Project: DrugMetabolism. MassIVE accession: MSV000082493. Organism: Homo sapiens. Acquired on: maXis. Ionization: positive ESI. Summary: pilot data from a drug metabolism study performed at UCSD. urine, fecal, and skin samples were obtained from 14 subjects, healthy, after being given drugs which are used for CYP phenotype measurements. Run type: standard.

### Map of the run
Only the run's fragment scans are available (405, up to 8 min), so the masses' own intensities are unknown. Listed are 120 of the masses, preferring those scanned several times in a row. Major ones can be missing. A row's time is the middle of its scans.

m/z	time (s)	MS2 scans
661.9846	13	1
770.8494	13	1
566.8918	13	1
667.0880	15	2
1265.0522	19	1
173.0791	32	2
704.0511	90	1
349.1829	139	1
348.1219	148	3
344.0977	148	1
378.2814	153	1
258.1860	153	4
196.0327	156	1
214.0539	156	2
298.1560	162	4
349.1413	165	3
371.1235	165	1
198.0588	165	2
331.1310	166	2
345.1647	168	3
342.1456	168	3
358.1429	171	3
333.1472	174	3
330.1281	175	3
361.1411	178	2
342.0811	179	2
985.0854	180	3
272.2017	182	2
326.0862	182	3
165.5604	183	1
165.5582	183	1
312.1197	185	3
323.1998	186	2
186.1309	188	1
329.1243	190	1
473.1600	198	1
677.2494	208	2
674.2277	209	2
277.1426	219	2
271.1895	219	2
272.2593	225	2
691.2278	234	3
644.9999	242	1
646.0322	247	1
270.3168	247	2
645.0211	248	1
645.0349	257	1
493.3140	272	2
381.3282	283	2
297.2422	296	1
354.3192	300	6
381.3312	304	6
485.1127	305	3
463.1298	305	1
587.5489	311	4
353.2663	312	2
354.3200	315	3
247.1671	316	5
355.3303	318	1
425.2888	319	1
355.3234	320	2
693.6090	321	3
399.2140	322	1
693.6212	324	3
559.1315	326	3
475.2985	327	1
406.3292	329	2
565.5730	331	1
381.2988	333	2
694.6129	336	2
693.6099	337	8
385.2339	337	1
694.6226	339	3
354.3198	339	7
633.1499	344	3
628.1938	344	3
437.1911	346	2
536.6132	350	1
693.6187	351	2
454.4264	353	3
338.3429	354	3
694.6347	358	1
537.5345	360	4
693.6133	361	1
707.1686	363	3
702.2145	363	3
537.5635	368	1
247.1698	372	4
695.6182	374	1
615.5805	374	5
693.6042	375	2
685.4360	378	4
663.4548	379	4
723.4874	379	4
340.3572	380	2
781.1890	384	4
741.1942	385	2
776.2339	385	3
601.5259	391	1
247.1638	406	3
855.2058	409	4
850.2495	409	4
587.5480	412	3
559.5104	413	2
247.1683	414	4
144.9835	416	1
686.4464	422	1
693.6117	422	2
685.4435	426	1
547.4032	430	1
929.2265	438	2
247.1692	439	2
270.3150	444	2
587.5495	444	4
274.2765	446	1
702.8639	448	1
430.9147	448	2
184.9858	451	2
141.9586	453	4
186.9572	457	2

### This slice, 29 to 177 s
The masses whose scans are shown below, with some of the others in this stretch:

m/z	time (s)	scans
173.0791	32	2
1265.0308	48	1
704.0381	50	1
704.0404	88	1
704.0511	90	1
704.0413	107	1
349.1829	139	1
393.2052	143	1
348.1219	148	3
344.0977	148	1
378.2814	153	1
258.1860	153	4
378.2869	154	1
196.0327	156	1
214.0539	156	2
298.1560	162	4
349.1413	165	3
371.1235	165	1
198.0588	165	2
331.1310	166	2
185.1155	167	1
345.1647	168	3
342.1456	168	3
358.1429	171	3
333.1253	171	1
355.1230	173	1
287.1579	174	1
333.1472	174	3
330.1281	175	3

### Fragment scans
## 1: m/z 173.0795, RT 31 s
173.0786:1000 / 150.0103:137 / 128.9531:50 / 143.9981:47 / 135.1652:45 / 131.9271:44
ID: Tentative composition C6H14NaO4+. This ion alone may not settle the call.

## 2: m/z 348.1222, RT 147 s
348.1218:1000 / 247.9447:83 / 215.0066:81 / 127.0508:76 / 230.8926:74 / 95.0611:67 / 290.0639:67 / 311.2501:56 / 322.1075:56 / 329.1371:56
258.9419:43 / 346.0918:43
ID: Tentative composition C21H18NO4+. This scan alone may not settle the call.

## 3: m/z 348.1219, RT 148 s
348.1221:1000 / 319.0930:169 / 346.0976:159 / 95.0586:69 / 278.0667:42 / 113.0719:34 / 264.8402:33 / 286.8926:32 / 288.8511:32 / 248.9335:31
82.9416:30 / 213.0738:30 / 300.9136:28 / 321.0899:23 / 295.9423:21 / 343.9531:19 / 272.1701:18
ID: Tentative composition C21H18NO4+. This scan alone may not settle the call.

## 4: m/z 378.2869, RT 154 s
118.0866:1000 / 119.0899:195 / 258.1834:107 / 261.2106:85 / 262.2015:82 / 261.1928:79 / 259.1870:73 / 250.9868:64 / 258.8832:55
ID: Small ions: 118.0866 C5H12NO2+. Ranked ion formulas (unconfirmed): C19H40NO6+, score 0.11.

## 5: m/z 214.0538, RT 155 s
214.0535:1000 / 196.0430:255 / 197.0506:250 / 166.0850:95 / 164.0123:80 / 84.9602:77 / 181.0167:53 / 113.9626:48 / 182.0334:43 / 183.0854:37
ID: Ion C9H12NO3S+, likely [M+H]+ of C9H11NO3S; structure open. (p = 0.89).
Possible structures for C9H11NO3S [M+H]+ (probability):
COc1cc2c(cc1OC)S(=O)CN2 (in silico) 0.19
none of these 0.81
Fragment ions:
214.0535 C9H12NO3S+ precursor
196.0430 C9H10NO2S+ loss of H2O
166.0850 C9H12NO2+ loss of OS
113.9626 C3NO2S+

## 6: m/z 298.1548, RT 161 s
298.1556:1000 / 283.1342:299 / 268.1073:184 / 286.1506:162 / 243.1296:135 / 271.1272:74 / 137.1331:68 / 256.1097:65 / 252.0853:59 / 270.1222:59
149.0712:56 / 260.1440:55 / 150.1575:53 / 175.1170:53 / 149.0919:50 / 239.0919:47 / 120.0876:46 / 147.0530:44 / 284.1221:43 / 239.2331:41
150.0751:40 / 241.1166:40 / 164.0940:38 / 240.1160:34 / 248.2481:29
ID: Tentative composition C17H20N3O2+. This scan alone may not settle the call.

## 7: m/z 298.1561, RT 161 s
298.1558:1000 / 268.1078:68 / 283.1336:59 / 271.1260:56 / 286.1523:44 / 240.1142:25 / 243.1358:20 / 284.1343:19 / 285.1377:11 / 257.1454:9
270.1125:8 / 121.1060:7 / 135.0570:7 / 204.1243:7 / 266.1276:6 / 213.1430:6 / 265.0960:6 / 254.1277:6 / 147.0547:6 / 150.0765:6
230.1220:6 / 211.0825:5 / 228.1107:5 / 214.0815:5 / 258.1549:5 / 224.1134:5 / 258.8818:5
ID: Tentative composition C17H20N3O2+. This scan alone may not settle the call.

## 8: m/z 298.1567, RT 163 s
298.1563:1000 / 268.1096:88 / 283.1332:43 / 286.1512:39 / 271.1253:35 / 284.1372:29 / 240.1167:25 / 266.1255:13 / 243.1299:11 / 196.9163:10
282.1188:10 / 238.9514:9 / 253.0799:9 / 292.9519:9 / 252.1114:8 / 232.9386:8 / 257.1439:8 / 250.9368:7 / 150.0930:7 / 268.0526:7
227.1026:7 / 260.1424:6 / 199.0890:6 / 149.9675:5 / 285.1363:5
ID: Tentative composition C17H20N3O2+. This scan alone may not settle the call. (p = 0.73).
Fragment ions:
298.1563 C17H20N3O2+ precursor
284.1372 C16H18N3O2+ loss of CH2
268.1096 C15H14N3O2+ loss of C2H6
266.1255 C16H16N3O+ loss of CH4O
252.1114 C15H14N3O+ loss of C2H6O

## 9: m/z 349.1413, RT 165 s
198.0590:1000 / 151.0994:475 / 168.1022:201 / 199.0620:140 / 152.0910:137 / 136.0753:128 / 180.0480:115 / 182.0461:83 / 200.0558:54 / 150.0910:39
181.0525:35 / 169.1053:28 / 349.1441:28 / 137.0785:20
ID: Tentative composition C20H22NaO4+. This ion alone may not settle the call. Much of the strong signal is not assigned to this ion.

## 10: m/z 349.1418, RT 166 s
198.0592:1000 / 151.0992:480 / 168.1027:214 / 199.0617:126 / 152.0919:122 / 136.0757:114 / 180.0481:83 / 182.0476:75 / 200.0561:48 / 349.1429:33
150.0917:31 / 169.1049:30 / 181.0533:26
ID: Tentative composition C20H22NaO4+. This ion alone may not settle the call. Much of the strong signal is not assigned to this ion.

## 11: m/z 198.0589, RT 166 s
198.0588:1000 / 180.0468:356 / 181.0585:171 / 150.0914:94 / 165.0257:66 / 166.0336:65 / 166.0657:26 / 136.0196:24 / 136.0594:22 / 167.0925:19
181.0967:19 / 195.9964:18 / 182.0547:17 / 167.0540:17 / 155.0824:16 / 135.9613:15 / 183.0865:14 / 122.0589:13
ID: Ion C9H12NO2S+, likely [M+H]+ of C9H11NO2S; structure open. This scan alone may not settle the call. (p = 0.76).
Fragment ions:
198.0588 C9H12NO2S+ precursor
180.0468 C9H10NOS+ loss of H2O
150.0914 C9H12NO+ loss of OS
136.0196 C7H6NS+ loss of C2H6O2

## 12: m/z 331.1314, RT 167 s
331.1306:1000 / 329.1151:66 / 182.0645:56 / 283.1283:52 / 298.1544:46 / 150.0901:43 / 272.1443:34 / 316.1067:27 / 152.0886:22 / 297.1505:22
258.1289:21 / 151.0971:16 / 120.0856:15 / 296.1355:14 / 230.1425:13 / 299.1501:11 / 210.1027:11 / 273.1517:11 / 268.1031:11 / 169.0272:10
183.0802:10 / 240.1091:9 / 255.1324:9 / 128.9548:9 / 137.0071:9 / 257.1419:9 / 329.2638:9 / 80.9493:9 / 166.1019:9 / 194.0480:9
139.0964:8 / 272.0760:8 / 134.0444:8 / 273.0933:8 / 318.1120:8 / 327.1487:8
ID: Losses from the precursor: CH4S to 283.1283.

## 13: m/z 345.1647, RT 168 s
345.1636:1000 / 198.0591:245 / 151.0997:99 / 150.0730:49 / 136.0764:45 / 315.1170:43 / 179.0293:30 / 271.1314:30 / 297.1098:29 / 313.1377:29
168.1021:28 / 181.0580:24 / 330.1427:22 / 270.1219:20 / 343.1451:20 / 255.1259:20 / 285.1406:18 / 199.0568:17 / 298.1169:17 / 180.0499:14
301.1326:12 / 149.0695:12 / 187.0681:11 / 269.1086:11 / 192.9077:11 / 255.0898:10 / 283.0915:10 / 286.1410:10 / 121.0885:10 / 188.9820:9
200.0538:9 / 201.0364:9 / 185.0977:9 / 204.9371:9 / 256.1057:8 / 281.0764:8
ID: Losses from the precursor: CH4O to 313.1377. Ranked ion formulas (unconfirmed): C15H25N2O7+, score 0.21.

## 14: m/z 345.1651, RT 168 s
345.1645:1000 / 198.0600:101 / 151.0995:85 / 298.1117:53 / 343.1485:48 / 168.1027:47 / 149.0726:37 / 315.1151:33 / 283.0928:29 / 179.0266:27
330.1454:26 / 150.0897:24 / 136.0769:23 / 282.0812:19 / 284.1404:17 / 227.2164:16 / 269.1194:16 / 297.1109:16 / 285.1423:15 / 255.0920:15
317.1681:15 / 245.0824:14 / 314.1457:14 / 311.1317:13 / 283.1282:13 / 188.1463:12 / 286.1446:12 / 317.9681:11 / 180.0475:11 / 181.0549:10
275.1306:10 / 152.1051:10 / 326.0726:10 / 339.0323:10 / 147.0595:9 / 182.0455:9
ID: Losses from the precursor: CO to 317.1681, C2H4O2 to 285.1423.

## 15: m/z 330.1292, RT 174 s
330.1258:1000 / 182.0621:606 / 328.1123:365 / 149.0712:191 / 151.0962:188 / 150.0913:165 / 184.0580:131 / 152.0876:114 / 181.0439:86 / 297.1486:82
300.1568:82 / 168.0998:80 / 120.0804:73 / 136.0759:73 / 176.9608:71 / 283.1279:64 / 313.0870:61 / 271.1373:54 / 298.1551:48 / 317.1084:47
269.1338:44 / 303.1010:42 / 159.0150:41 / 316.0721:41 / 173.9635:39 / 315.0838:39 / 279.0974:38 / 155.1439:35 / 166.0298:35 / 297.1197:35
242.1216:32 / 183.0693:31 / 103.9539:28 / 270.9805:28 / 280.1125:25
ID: [M+H]+ of C17H19N3O2S, probably Ufiprazole, COc1ccc2nc(SCc3ncc(C)c(OC)c3C)[nH]c2c1. (p = 0.88). Likely class: Benzimidazoles.
Possible structures for C17H19N3O2S [M+H]+ (probability):
Ufiprazole, COc1ccc2nc(SCc3ncc(C)c(OC)c3C)[nH]c2c1 0.88
none of these 0.12
Fragment ions:
330.1258 C17H20N3O2S+ precursor
298.1551 C17H20N3O2+ loss of S
280.1125 C13H18N3O2S+ loss of C4H2
182.0621 C9H12NOS+
181.0439 C8H9N2OS+
168.0998 C9H14NO2+
150.0913 C9H12NO+
149.0712 C8H9N2O+
136.0759 C8H10NO+
120.0804 C8H10N+

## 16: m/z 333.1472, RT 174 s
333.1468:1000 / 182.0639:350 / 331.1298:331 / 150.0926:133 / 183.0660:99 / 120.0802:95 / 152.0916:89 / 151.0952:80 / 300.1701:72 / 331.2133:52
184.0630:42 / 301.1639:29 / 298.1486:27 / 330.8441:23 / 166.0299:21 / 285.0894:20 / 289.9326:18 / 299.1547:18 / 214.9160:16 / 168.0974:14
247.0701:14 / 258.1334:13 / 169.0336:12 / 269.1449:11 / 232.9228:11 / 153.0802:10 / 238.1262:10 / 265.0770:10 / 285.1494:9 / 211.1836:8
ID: Ranked ion formulas (unconfirmed): C14H25N2O5S+, score 0.10.

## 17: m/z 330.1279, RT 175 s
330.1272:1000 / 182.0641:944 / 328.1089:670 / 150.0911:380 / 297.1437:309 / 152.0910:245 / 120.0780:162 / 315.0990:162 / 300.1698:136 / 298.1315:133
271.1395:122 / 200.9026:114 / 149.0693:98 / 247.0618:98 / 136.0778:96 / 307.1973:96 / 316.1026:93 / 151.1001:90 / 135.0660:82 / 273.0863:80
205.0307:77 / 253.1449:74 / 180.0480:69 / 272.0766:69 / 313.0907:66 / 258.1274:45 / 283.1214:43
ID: [M+H]+ of C17H19N3O2S, probably Ufiprazole, COc1ccc2nc(SCc3ncc(C)c(OC)c3C)[nH]c2c1. (p = 0.87).
Possible structures for C17H19N3O2S [M+H]+ (probability):
Ufiprazole, COc1ccc2nc(SCc3ncc(C)c(OC)c3C)[nH]c2c1 0.87
none of these 0.13
Fragment ions:
330.1272 C17H20N3O2S+ precursor
205.0307 C11H9O2S+
182.0641 C9H12NOS+
180.0480 C9H10NOS+
150.0911 C9H12NO+
149.0693 C8H9N2O+
136.0778 C5H14NOS+

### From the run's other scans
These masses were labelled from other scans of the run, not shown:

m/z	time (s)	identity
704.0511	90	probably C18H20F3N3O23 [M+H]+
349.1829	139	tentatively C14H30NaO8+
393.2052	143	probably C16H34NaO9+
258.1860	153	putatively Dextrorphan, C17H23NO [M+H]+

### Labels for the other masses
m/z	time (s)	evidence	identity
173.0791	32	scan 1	tentatively C6H14NaO4+
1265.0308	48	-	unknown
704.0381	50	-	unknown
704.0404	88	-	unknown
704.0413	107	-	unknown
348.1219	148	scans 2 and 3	tentatively C21H18NO4+
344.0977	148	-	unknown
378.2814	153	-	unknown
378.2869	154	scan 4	unknown
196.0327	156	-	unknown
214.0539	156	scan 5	probably C9H11NO3S [M+H]+
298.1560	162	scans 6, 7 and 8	tentatively C17H20N3O2+
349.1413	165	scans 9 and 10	tentatively C20H22NaO4+ (the spectrum may be mixed)
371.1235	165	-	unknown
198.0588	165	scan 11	probably C9H11NO2S [M+H]+
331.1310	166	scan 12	unknown
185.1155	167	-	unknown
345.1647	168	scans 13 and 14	unknown
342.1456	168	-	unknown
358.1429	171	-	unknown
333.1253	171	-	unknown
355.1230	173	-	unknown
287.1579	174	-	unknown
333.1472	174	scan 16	unknown
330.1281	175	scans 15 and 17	likely Ufiprazole, C17H19N3O2S [M+H]+